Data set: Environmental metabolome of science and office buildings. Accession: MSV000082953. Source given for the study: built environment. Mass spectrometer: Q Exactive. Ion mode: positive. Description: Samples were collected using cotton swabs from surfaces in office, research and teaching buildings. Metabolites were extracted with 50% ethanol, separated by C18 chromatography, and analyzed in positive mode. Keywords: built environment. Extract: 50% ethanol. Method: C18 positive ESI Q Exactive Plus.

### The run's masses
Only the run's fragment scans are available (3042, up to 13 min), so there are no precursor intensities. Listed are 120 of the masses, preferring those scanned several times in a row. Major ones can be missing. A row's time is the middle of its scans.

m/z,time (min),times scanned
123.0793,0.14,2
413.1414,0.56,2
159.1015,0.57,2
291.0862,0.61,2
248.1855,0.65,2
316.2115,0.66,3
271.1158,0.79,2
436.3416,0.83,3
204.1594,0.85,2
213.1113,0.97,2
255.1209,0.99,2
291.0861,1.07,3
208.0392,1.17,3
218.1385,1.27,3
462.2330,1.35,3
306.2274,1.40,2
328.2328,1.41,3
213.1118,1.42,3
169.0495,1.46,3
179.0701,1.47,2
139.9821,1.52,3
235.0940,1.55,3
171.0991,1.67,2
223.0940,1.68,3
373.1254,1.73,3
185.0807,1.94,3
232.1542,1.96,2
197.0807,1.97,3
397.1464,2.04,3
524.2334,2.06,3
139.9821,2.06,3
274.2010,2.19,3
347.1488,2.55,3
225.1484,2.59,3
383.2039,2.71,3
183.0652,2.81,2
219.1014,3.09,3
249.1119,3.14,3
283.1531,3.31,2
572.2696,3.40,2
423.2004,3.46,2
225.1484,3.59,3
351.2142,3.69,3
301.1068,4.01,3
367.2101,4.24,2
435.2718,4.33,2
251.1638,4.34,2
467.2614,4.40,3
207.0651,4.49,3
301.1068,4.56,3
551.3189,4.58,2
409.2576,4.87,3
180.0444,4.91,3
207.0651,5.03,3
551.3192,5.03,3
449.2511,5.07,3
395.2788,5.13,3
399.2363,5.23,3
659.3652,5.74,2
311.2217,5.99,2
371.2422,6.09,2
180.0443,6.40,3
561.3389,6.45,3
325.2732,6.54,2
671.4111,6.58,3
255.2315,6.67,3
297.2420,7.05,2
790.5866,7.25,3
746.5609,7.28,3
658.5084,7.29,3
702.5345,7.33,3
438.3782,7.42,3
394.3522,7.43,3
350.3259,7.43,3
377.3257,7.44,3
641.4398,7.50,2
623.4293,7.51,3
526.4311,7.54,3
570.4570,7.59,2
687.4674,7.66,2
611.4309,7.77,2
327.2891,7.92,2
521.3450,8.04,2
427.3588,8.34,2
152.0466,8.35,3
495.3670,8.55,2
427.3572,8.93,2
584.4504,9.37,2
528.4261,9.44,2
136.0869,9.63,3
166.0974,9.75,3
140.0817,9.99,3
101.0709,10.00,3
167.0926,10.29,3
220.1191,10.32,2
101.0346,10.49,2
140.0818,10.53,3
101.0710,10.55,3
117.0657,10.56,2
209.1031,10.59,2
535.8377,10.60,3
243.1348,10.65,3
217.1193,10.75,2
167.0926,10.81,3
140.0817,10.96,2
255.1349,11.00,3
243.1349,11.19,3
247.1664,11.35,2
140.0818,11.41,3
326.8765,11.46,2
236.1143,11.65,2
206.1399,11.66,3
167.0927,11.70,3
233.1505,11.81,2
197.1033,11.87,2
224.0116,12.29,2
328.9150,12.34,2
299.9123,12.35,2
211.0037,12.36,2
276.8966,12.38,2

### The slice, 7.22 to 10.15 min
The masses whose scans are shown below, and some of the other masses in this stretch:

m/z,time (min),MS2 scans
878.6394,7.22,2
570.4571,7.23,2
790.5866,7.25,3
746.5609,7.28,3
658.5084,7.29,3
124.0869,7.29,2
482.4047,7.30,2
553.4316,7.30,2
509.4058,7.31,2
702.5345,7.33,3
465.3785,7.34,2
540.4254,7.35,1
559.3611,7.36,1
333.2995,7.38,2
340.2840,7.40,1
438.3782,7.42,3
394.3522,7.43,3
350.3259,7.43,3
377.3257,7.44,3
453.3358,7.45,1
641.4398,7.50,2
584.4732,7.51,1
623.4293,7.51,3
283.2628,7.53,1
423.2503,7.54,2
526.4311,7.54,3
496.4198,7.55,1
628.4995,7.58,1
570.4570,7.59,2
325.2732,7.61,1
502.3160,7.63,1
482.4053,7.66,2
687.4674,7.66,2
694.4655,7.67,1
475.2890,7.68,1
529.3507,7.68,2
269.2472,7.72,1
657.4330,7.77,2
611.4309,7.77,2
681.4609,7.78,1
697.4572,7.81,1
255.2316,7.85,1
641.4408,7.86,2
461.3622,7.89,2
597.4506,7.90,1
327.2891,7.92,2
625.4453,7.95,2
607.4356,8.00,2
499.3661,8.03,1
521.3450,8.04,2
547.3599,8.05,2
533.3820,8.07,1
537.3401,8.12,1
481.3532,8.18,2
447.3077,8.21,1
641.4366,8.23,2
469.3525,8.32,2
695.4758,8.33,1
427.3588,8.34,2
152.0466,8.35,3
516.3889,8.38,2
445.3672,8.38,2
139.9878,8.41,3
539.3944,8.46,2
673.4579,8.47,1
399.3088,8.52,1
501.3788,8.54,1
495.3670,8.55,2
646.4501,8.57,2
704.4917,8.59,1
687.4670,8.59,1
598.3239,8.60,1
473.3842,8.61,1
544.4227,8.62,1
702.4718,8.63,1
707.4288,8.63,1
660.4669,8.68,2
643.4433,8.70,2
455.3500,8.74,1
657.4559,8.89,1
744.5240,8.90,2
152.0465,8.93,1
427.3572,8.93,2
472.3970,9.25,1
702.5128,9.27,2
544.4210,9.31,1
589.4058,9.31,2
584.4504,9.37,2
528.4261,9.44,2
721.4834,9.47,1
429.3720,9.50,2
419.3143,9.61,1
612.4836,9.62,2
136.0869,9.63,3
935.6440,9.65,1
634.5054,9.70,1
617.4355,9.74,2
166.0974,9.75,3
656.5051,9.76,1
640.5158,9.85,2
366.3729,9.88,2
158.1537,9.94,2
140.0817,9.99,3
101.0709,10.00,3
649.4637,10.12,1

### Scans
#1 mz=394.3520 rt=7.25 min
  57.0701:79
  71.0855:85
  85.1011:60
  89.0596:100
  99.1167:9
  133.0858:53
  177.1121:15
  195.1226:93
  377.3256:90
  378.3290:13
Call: Ion C21H48NO5+, likely [M+NH4]+ of C21H44O5; structure open. Class: Organooxygen compounds.
Annotated peaks: 57.0701 C4H9+; 71.0855 C5H11+; 85.1011 C6H13+; 99.1167 C7H15+; 195.1226 C8H19O5+ (C13H29N lost); 377.3256 C21H45O5+ (NH3 lost)

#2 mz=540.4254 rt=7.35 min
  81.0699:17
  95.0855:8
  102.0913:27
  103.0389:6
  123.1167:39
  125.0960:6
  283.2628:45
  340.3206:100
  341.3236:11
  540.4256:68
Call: Ion C31H58NO6+, likely [M+H]+ of C31H57NO6; structure open. Class: Fatty Acyls.
Ranked candidates for C31H57NO6 [M+H]+: CCCCCCCCCCCCCCCC(=O)OCCN1C(C)(C)CC(OC(=O)CCC(=O)O)CC1(C)C (in silico) (0.23); none of these (0.77)
Annotated peaks: 81.0699 C6H9+; 95.0855 C7H11+; 102.0913 C5H12NO+; 103.0389 C4H7O3+; 123.1167 C9H15+; 283.2628 C18H35O2+; 340.3206 C21H42NO2+; 540.4256 C31H58NO6+ precursor

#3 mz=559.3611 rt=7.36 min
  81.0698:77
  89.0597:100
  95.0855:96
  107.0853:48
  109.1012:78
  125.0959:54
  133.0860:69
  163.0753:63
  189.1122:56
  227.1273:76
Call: Tentative formulas, best first: C33H51O7+ 0.76. Top candidate: [M+H]+ of C33H50O7. Assuming C33H51O7+: assigned product ions: 227.1273 C12H19O4+, 189.1122 C9H17O4+, 163.0753 C10H11O2+, 109.1012 C8H13+, 107.0853 C8H11+, 95.0855 C7H11+, 81.0698 C6H9+. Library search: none. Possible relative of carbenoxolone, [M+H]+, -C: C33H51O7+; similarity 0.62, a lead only.

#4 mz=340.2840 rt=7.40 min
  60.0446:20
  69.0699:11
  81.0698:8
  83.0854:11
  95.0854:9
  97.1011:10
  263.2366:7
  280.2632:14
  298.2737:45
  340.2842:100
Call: Ion C20H38NO3+, likely [M+H]+ of C20H37NO3; structure open. Class: Fatty Acyls.
Annotated peaks: 60.0446 C2H6NO+; 69.0699 C5H9+; 81.0698 C6H9+; 83.0854 C6H11+; 95.0854 C7H11+; 97.1011 C7H13+; 263.2366 C18H31O+ (C2H7NO2 lost); 280.2632 C18H34NO+ (C2H4O2 lost); 298.2737 C18H36NO2+ (C2H2O lost); 340.2842 C20H38NO3+ precursor

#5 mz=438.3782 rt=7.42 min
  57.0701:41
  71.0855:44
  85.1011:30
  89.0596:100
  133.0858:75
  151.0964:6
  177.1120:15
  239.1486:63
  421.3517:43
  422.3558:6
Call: Ion C23H52NO6+, likely [M+NH4]+ of C23H48O6; structure open. Class: Organooxygen compounds.
Annotated peaks: 57.0701 C4H9+; 71.0855 C5H11+; 85.1011 C6H13+; 151.0964 C6H15O4+; 239.1486 C10H23O6+ (C13H29N lost); 421.3517 C23H49O6+ (NH3 lost)

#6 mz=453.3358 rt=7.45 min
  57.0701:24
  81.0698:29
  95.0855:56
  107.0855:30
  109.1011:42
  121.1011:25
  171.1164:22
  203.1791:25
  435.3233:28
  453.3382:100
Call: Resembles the [M+H-H2O]+ spectrum of Beta-Boswellic acid (CC1CCC2(C)CCC3(C)C(=CCC4C5(C)CCC(O)C(C)(C(=O)O)C5CCC43C)C2C1C, m/z 439.3571); the precursor differs by +O -H2. That gives C30H45O3+. The scaffold is a hypothesis.
Annotated peaks: 57.0701 C4H9+; 81.0698 C6H9+; 95.0855 C7H11+; 107.0855 C8H11+; 109.1011 C8H13+; 203.1791 C15H23+; 453.3382 C30H45O3+ precursor

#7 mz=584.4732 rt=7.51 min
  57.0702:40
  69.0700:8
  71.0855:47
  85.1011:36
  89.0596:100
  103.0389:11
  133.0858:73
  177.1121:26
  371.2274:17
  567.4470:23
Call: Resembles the [M+NH4]+ spectrum of Polidocanol (CCCCCCCCCCCCOCCOCCOCCOCCOCCOCCOCCOCCOCCO, m/z 600.4681); the precursor differs by -O. Formula C30H62O9, [M+NH4]+. The formula is firmer than the structure.
Annotated peaks: 57.0702 C4H9+; 69.0700 C5H9+; 71.0855 C5H11+; 85.1011 C6H13+; 89.0596 C4H9O2+; 133.0858 C6H13O3+; 177.1121 C8H17O4+; 567.4470 C30H63O9+ (NH3 lost)

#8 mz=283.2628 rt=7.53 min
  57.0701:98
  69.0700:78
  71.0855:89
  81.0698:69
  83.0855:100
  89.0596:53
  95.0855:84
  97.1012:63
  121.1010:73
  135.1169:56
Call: Ion formula C18H35O2+; adduct and structure open. Class: Fatty Acyls. Possibly formed in the source.
Annotated peaks: 57.0701 C4H9+; 69.0700 C5H9+; 71.0855 C5H11+; 81.0698 C6H9+; 83.0855 C6H11+; 95.0855 C7H11+ (C11H24O2 lost); 97.1012 C7H13+ (C11H22O2 lost); 135.1169 C10H15+

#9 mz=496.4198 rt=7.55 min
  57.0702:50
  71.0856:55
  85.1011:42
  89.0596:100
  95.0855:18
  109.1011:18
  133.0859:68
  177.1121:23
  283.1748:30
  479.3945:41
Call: Ion C26H58NO7+, likely [M+NH4]+ of C26H54O7; structure open. Class: Organooxygen compounds.
Ranked candidates for C26H54O7 [M+NH4]+: 3,6,9,12,15,18-Hexaoxadotriacontan-1-ol, CCCCCCCCCCCCCCOCCOCCOCCOCCOCCOCCO (0.48); none of these (0.52)
Annotated peaks: 57.0702 C4H9+; 71.0856 C5H11+; 85.1011 C6H13+; 95.0855 C7H11+; 109.1011 C8H13+; 283.1748 C12H27O7+; 479.3945 C26H55O7+ (NH3 lost)

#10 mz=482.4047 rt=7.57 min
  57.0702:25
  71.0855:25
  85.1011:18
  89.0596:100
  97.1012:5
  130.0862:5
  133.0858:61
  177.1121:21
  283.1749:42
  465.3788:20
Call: Ion C25H56NO7+, likely [M+NH4]+ of C25H52O7; structure open. Class: Organooxygen compounds.
Annotated peaks: 57.0702 C4H9+; 71.0855 C5H11+; 85.1011 C6H13+; 97.1012 C7H13+; 283.1749 C12H27O7+ (C13H29N lost); 465.3788 C25H53O7+ (NH3 lost)

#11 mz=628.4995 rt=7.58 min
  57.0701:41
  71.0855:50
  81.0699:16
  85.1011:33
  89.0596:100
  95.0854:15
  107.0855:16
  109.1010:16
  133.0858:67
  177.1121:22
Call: Ion C32H70NO10+, likely [M+NH4]+ of C32H66O10; structure open. Class: Organooxygen compounds.
Ranked candidates for C32H66O10 [M+NH4]+: CCCCCCCCCCCCCCOCCOCCOCCOCCOCCOCCOCCOCCOCCO (0.50); none of these (0.50)
Annotated peaks: 57.0701 C4H9+; 71.0855 C5H11+; 81.0699 C6H9+; 85.1011 C6H13+; 89.0596 C4H9O2+; 95.0854 C7H11+; 107.0855 C8H11+; 109.1010 C8H13+; 133.0858 C6H13O3+; 177.1121 C8H17O4+

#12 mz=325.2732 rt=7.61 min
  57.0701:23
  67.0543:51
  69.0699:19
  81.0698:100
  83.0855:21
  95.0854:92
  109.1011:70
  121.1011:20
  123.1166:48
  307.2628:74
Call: Ion formula C20H37O3+; adduct and structure open.
Annotated peaks: 57.0701 C4H9+; 67.0543 C5H7+; 69.0699 C5H9+; 81.0698 C6H9+; 83.0855 C6H11+; 95.0854 C7H11+; 109.1011 C8H13+; 123.1166 C9H15+; 307.2628 C20H35O2+ (H2O lost)

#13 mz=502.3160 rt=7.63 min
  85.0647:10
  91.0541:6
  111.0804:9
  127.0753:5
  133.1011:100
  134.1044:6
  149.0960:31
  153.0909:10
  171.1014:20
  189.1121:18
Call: Level 3: C29H40O6 | [M+NH4]+ | CCCc1ccc(C2OC(C(O)CO)C3OC(c4ccc(CCC)cc4)OC(CCC)C3O2)cc1 or isomer.
Annotated peaks: 85.0647 C5H9O+; 91.0541 C7H7+; 133.1011 C10H13+; 149.0960 C10H13O+; 153.0909 C9H13O2+; 171.1014 C9H15O3+; 189.1121 C9H17O4+

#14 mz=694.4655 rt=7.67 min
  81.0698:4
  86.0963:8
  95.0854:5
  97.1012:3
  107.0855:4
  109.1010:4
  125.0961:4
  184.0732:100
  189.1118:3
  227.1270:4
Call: Ion formula C35H69NO10P+; adduct and structure open. Class: Glycerophospholipids.
Annotated peaks: 81.0698 C6H9+; 86.0963 C5H12N+; 95.0854 C7H11+; 109.1010 C8H13+; 184.0732 C5H15NO4P+; 227.1270 C12H19O4+

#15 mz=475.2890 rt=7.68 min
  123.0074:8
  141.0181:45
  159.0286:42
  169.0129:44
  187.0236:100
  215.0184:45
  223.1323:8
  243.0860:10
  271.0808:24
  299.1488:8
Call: Ion C24H43O9+, likely [M+H]+ of C24H42O9; structure open. Class: Carboxylic acids and derivatives.
Annotated peaks: 141.0181 C6H5O4+; 159.0286 C6H7O5+; 169.0129 C7H5O5+; 187.0236 C7H7O6+; 215.0184 C8H7O7+; 223.1323 C13H19O3+; 243.0860 C11H15O6+; 299.1488 C15H23O6+ (C9H20O3 lost)

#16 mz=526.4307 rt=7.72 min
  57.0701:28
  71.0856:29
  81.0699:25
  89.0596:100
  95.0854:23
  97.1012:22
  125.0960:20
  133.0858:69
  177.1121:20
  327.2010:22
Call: Ion C27H60NO8+, likely [M+NH4]+ of C27H56O8; structure open.
Annotated peaks: 57.0701 C4H9+; 71.0856 C5H11+; 81.0699 C6H9+; 95.0854 C7H11+; 97.1012 C7H13+; 327.2010 C14H31O8+ (C13H29N lost)

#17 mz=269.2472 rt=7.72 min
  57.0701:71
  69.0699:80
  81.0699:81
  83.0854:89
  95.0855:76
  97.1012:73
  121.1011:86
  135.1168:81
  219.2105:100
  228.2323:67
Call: Ion C17H33O2+, likely [M+H]+ of C17H32O2; structure open. Class: Fatty Acyls.
Annotated peaks: 57.0701 C4H9+; 69.0699 C5H9+; 81.0699 C6H9+ (C11H24O2 lost); 83.0854 C6H11+ (C11H22O2 lost); 95.0855 C7H11+ (C10H22O2 lost); 97.1012 C7H13+ (C10H20O2 lost); 135.1168 C10H15+; 219.2105 C16H27+

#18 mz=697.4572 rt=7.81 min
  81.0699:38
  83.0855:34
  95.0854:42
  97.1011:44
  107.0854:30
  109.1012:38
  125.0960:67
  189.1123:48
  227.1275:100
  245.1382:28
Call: Tentative formulas, best first: C44H61N2O5+ 0.64. Top candidate: [M+H]+ of C44H60N2O5. Assuming C44H61N2O5+: assigned ions: 245.1382 C12H21O5+, 227.1275 C12H19O4+, 189.1123 C9H17O4+, 109.1012 C8H13+, 107.0854 C8H11+, 97.1011 C7H13+, 95.0854 C7H11+, 83.0855 C6H11+, 81.0699 C6H9+. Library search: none.

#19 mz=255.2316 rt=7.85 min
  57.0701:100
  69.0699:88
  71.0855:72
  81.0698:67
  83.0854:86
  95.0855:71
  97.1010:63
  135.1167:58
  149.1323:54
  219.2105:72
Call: Ion formula C16H31O2+; adduct and structure open. Class: Fatty Acyls.
Annotated peaks: 57.0701 C4H9+ (C12H22O2 lost); 69.0699 C5H9+ (C11H22O2 lost); 71.0855 C5H11+ (C11H20O2 lost); 81.0698 C6H9+ (C10H22O2 lost); 83.0854 C6H11+ (C10H20O2 lost); 95.0855 C7H11+ (C9H20O2 lost); 97.1010 C7H13+ (C9H18O2 lost); 135.1167 C10H15+; 219.2105 C16H27+ (2 H2O lost)

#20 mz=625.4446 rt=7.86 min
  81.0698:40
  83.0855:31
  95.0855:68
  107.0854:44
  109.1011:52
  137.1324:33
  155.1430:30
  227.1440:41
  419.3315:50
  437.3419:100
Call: Ion formula C39H61O6+; adduct and structure open.
Annotated peaks: 81.0698 C6H9+; 83.0855 C6H11+; 95.0855 C7H11+; 107.0854 C8H11+; 109.1011 C8H13+; 137.1324 C10H17+; 155.1430 C10H19O+; 419.3315 C30H43O+; 437.3419 C30H45O2+ (C9H16O4 lost)

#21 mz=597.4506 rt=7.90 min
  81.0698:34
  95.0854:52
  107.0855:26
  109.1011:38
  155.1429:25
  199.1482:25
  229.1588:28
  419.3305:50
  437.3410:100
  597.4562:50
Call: The ion is best explained as C38H61O5+.
Annotated peaks: 81.0698 C6H9+; 95.0854 C7H11+; 107.0855 C8H11+; 109.1011 C8H13+; 155.1429 C10H19O+; 199.1482 C15H19+; 229.1588 C16H21O+; 419.3305 C30H43O+ (C8H18O4 lost); 437.3410 C30H45O2+ (C8H16O3 lost); 597.4562 C38H61O5+ precursor

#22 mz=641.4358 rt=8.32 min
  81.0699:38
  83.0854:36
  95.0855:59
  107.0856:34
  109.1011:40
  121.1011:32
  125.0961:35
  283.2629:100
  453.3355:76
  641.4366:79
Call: Fragments with one fitting formula: 109.1011 C8H13+, 107.0856 C8H11+, 95.0855 C7H11+, 83.0854 C6H11+, 81.0699 C6H9+. Formula: undetermined. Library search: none.

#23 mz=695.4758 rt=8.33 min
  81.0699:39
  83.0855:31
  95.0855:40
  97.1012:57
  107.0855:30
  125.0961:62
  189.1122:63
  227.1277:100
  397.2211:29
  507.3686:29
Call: Fragments with one fitting formula: 107.0855 C8H11+, 97.1012 C7H13+, 95.0855 C7H11+, 83.0855 C6H11+, 81.0699 C6H9+. Tentative formulas, best first: C38H68N2O7P+ 0.29. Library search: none.

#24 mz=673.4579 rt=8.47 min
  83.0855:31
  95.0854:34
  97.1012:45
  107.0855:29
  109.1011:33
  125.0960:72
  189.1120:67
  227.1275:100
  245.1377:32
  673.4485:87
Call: Fragments with one fitting formula: 109.1011 C8H13+, 107.0855 C8H11+, 97.1012 C7H13+, 95.0854 C7H11+, 83.0855 C6H11+. Formula: undetermined. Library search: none.

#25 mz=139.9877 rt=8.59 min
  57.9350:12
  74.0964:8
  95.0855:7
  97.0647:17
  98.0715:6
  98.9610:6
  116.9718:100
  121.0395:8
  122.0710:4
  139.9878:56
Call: Reads as inorganic or metal-containing ion. This scan alone may not settle the call.

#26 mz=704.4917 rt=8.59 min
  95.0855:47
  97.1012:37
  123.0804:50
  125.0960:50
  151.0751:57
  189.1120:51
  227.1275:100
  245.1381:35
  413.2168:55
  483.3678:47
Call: Ion formula probably C37H70NO11+.
Annotated peaks: 95.0855 C7H11+; 97.1012 C7H13+; 151.0751 C9H11O2+; 189.1120 C9H17O4+; 227.1275 C12H19O4+; 245.1381 C12H21O5+; 483.3678 C28H51O6+

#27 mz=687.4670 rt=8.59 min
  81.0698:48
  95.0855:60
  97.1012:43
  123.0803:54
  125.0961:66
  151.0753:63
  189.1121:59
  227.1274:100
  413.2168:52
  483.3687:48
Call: Ion formula probably C37H67O11+.
Annotated peaks: 81.0698 C6H9+; 95.0855 C7H11+; 97.1012 C7H13+; 151.0753 C9H11O2+; 189.1121 C9H17O4+; 227.1274 C12H19O4+; 413.2168 C21H33O8+; 483.3687 C28H51O6+

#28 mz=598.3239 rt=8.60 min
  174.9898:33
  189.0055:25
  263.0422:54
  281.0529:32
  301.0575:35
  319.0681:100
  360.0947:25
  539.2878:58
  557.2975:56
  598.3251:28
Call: Formula: undetermined. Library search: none.

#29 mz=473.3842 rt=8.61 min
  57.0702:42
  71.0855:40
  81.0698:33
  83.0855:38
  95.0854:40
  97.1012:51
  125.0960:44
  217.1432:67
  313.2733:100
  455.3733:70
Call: Ion formula probably C27H53O6+.
Annotated peaks: 57.0702 C4H9+; 71.0855 C5H11+; 81.0698 C6H9+; 83.0855 C6H11+; 95.0854 C7H11+; 97.1012 C7H13+; 217.1432 C11H21O4+; 313.2733 C19H37O3+ (C8H16O3 lost); 455.3733 C27H51O5+ (H2O lost)

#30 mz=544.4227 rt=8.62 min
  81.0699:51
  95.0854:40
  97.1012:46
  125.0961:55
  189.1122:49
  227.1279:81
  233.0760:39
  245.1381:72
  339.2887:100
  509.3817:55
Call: Ion formula probably C30H58NO7+.
Annotated peaks: 81.0699 C6H9+; 95.0854 C7H11+; 97.1012 C7H13+; 189.1122 C9H17O4+; 227.1279 C12H19O4+; 245.1381 C12H21O5+; 339.2887 C21H39O3+; 509.3817 C30H53O6+ (H2O + NH3 lost)

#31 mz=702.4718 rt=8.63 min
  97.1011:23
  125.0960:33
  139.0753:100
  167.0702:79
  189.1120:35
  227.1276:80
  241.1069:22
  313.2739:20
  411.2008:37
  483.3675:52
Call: Tentative formulas, best first: C36H68N3O8S+ 0.83. Assuming C36H68N3O8S+: assigned product ions: 483.3675 C28H51O6+, 411.2008 C21H31O8+, 313.2739 C19H37O3+, 241.1069 C12H17O5+, 227.1276 C12H19O4+, 189.1120 C9H17O4+, 167.0702 C9H11O3+, 139.0753 C8H11O2+, 97.1011 C7H13+. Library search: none.

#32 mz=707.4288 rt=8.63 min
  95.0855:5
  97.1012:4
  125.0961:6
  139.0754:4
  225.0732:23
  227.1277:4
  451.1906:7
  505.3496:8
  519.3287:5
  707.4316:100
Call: Fragments with one fitting formula: 139.0754 C8H11O2+, 97.1012 C7H13+, 95.0855 C7H11+. Formula: undetermined. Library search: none.

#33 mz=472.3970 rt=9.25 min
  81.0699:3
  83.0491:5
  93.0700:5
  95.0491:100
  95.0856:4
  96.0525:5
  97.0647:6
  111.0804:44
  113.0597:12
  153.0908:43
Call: Ion formula probably C25H55NNaO5+. This ion alone may not settle the call.
Annotated peaks: 83.0491 C5H7O+; 93.0700 C7H9+; 95.0491 C6H7O+; 95.0856 C7H11+; 97.0647 C6H9O+; 111.0804 C7H11O+; 113.0597 C6H9O2+; 153.0908 C9H13O2+

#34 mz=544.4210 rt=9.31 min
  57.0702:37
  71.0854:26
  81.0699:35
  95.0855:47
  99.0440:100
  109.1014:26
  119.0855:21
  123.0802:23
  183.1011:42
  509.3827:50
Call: Ion C30H58NO7+, likely [M+NH4]+ of C30H54O7; structure open.
Annotated peaks: 57.0702 C4H9+; 71.0854 C5H11+; 81.0699 C6H9+; 95.0855 C7H11+; 99.0440 C5H7O2+; 109.1014 C8H13+; 119.0855 C9H11+; 183.1011 C10H15O3+; 509.3827 C30H53O6+ (H2O + NH3 lost)

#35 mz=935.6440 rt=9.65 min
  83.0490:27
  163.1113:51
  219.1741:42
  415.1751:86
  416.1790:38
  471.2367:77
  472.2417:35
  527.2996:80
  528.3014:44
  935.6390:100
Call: Tentatively CC(C)(C)c1cc(CCC(=O)OCC(CO)(COC(=O)CCc2cc(C(C)(C)C)c(O)c(C(C)(C)C)c2)COC(=O)CCc2cc(C(C)(C)C)c(O)c(C(C)(C)C)c2)cc(C(C)(C)C)c1O (C56H84O10, [M+NH4]+). The selected precursor is its M+1 isotope peak.

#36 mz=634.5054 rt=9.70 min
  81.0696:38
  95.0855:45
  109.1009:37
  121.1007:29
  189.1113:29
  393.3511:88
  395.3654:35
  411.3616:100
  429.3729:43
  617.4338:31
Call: Fragments with one fitting formula: 109.1009 C8H13+, 95.0855 C7H11+, 81.0696 C6H9+. Formula: undetermined. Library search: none.

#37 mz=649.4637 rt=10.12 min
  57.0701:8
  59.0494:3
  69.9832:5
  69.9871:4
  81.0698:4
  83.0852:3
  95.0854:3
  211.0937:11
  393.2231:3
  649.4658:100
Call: Ion formula probably C36H66NaO8+.
Annotated peaks: 57.0701 C4H9+; 59.0494 C3H7O+; 81.0698 C6H9+; 83.0852 C6H11+; 95.0854 C7H11+; 211.0937 C9H16NaO4+; 649.4658 C36H66NaO8+ precursor

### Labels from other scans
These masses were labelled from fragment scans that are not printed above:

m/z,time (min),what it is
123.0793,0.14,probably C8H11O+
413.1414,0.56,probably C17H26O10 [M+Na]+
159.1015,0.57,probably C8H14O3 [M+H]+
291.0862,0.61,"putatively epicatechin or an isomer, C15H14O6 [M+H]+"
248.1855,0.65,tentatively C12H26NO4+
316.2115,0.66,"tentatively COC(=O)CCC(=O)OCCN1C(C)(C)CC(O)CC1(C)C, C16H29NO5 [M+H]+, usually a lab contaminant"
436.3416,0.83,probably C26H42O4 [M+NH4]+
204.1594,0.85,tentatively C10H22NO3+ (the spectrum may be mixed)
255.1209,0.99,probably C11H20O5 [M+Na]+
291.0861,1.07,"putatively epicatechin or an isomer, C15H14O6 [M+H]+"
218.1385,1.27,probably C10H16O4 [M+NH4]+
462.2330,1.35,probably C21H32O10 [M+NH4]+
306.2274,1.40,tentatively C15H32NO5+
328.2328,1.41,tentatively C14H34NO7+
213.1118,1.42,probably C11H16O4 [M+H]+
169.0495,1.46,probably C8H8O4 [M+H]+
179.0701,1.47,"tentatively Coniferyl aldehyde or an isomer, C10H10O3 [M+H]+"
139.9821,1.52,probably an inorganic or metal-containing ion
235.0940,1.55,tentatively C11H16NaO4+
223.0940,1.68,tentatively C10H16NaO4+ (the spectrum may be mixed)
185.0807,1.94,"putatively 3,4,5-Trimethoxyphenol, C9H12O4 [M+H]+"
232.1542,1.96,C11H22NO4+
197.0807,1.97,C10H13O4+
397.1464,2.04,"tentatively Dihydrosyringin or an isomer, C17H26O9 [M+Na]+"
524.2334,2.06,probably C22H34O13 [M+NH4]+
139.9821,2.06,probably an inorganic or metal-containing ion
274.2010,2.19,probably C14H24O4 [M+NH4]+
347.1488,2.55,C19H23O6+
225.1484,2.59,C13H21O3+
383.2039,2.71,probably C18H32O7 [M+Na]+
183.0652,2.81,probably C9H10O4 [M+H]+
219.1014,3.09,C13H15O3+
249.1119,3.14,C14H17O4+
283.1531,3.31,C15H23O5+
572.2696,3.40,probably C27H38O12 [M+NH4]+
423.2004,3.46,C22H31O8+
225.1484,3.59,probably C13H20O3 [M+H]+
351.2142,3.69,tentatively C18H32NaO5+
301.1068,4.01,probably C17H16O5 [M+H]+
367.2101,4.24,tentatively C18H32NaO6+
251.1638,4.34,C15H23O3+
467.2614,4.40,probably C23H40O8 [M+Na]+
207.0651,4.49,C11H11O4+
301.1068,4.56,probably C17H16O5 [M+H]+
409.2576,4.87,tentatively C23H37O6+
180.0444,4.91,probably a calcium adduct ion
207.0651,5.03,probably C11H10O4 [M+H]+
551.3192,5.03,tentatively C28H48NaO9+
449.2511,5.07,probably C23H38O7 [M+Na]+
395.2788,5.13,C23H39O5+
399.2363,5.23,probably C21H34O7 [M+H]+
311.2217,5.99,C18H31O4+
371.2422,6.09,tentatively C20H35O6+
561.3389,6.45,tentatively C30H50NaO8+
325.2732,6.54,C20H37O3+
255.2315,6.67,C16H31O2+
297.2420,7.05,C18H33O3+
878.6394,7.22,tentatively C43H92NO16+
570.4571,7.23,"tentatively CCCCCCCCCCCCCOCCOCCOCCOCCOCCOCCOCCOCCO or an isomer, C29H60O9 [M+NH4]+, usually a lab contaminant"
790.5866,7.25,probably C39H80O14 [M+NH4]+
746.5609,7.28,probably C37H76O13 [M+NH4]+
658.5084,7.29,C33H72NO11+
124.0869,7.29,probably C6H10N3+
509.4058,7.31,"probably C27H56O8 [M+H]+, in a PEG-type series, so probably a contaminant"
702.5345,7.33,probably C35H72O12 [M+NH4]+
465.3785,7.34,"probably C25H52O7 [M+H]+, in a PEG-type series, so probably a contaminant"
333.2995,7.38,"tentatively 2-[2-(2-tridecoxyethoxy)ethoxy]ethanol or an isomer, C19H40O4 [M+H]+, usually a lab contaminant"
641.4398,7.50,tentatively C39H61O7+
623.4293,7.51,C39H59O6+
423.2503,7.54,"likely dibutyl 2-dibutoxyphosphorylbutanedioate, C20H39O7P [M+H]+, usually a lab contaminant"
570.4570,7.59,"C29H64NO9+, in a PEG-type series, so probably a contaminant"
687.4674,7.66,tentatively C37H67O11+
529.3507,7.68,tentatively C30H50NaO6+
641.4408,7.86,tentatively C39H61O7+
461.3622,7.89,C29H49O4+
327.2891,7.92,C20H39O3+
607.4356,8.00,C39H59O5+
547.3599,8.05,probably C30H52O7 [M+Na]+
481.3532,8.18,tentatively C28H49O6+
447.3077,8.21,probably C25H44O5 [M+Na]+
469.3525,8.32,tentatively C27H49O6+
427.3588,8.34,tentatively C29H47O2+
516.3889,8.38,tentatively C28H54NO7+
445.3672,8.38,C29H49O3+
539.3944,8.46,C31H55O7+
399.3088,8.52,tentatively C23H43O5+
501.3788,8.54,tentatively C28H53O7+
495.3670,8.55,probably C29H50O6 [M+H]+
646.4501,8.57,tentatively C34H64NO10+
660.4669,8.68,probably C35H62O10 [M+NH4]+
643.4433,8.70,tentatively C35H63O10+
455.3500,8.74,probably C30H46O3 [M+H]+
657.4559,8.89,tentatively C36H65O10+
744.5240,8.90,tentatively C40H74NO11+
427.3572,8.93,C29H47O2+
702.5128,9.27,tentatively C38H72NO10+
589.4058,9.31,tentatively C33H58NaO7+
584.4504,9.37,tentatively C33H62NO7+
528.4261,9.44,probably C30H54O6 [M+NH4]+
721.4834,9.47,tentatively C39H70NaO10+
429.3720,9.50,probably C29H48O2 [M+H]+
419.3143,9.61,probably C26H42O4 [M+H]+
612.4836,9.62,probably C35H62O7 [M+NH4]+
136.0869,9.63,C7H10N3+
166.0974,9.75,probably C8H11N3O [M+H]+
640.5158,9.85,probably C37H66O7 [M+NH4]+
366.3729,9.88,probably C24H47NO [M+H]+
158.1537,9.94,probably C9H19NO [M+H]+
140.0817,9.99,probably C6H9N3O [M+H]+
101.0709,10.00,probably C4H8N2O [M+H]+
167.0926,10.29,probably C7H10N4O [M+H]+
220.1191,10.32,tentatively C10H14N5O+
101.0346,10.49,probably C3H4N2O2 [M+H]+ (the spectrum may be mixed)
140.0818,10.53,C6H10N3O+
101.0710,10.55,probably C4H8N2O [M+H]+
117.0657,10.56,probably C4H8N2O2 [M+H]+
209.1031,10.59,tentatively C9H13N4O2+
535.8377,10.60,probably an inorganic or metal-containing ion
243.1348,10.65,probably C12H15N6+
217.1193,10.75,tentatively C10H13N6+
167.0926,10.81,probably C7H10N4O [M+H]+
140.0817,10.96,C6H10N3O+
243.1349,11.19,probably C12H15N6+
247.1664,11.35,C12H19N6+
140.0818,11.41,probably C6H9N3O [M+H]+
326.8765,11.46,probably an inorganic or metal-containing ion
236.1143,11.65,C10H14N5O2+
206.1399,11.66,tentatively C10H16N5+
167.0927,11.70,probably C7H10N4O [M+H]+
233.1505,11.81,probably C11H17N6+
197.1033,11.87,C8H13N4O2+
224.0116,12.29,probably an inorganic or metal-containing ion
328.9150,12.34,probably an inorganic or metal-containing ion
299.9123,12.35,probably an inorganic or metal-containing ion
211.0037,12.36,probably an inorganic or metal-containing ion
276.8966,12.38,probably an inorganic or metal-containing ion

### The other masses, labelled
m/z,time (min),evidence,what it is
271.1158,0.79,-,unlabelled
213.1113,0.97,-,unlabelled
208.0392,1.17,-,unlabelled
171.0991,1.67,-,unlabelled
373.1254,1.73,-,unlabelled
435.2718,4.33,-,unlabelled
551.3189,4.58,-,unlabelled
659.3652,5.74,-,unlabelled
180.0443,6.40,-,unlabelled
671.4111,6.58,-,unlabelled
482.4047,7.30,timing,"probably [M+NH4]+ of the molecule that gives 465.3785 (C25H52O7), in a PEG-type series, so probably a contaminant"
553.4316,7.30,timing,"probably [M+H]+ of the molecule that gives 570.4571 (tentatively CCCCCCCCCCCCCOCCOCCOCCOCCOCCOCCOCCOCCO or an isomer), usually a lab contaminant"
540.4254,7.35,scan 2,probably C31H57NO6 [M+H]+
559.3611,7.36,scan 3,unlabelled
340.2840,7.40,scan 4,probably C20H37NO3 [M+H]+
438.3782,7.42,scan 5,"probably C23H48O6 [M+NH4]+, in a PEG-type series, so probably a contaminant"
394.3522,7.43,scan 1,"probably C21H44O5 [M+NH4]+, in a PEG-type series, so probably a contaminant"
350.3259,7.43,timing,"probably [M+NH4]+ of the molecule that gives 333.2995 (tentatively 2-[2-(2-tridecoxyethoxy)ethoxy]ethanol or an isomer), usually a lab contaminant"
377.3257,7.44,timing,"probably [M+H]+ of the molecule that gives 394.3522 (C21H44O5), in a PEG-type series, so probably a contaminant"
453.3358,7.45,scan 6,C30H45O3+
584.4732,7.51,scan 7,probably C30H62O9 [M+NH4]+
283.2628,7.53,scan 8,C18H35O2+
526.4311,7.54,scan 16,"probably C27H56O8 [M+NH4]+, in a PEG-type series, so probably a contaminant"
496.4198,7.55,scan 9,probably C26H54O7 [M+NH4]+
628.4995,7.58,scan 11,probably C32H66O10 [M+NH4]+
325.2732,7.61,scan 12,C20H37O3+
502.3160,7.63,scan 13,"tentatively CCCc1ccc(C2OC(C(O)CO)C3OC(c4ccc(CCC)cc4)OC(CCC)C3O2)cc1 or an isomer, C29H40O6 [M+NH4]+"
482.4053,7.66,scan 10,"probably C25H52O7 [M+NH4]+, in a PEG-type series, so probably a contaminant"
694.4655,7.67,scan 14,C35H69NO10P+
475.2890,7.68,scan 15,probably C24H42O9 [M+H]+
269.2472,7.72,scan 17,probably C17H32O2 [M+H]+
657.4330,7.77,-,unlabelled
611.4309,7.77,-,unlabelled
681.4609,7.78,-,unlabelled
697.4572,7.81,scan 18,unlabelled
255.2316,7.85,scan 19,C16H31O2+
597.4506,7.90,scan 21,C38H61O5+
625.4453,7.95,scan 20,C39H61O6+
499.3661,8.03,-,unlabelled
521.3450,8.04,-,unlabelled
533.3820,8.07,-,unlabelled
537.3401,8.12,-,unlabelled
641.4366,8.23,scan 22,unlabelled
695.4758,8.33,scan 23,unlabelled
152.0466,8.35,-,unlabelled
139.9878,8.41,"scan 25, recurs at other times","probably an inorganic or metal-containing ion (perhaps background, or a peak's tail)"
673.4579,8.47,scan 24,unlabelled
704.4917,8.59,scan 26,tentatively C37H70NO11+
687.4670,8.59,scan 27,tentatively C37H67O11+
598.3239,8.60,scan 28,unlabelled
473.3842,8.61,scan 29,tentatively C27H53O6+
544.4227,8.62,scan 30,tentatively C30H58NO7+
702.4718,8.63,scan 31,unlabelled
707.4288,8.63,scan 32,unlabelled
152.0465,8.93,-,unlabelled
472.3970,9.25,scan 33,tentatively C25H55NNaO5+
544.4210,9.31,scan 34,probably C30H54O7 [M+NH4]+
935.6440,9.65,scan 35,perhaps an isotope peak of C56H88NO10+
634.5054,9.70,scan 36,unlabelled
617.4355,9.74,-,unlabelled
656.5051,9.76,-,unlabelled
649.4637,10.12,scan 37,tentatively C36H66NaO8+
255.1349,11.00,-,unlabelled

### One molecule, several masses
- At 7.23 min, 2 masses probably come from one molecule, tentatively CCCCCCCCCCCCCOCCOCCOCCOCCOCCOCCOCCOCCO or an isomer (C29H60O9), usually a lab contaminant: 570.4571 [M+NH4]+ and 553.4316 [M+H]+.
- At 7.34 min, 2 masses probably come from one molecule, C25H52O7, in a PEG-type series, so probably a contaminant: 465.3785 [M+H]+ and 482.4047 [M+NH4]+.
- At 7.38 min, 2 masses probably come from one molecule, tentatively 2-[2-(2-tridecoxyethoxy)ethoxy]ethanol or an isomer (C19H40O4), usually a lab contaminant: 333.2995 [M+H]+ and 350.3259 [M+NH4]+.
- At 7.43 min, 2 masses probably come from one molecule, C21H44O5, in a PEG-type series, so probably a contaminant: 394.3522 [M+NH4]+ and 377.3257 [M+H]+.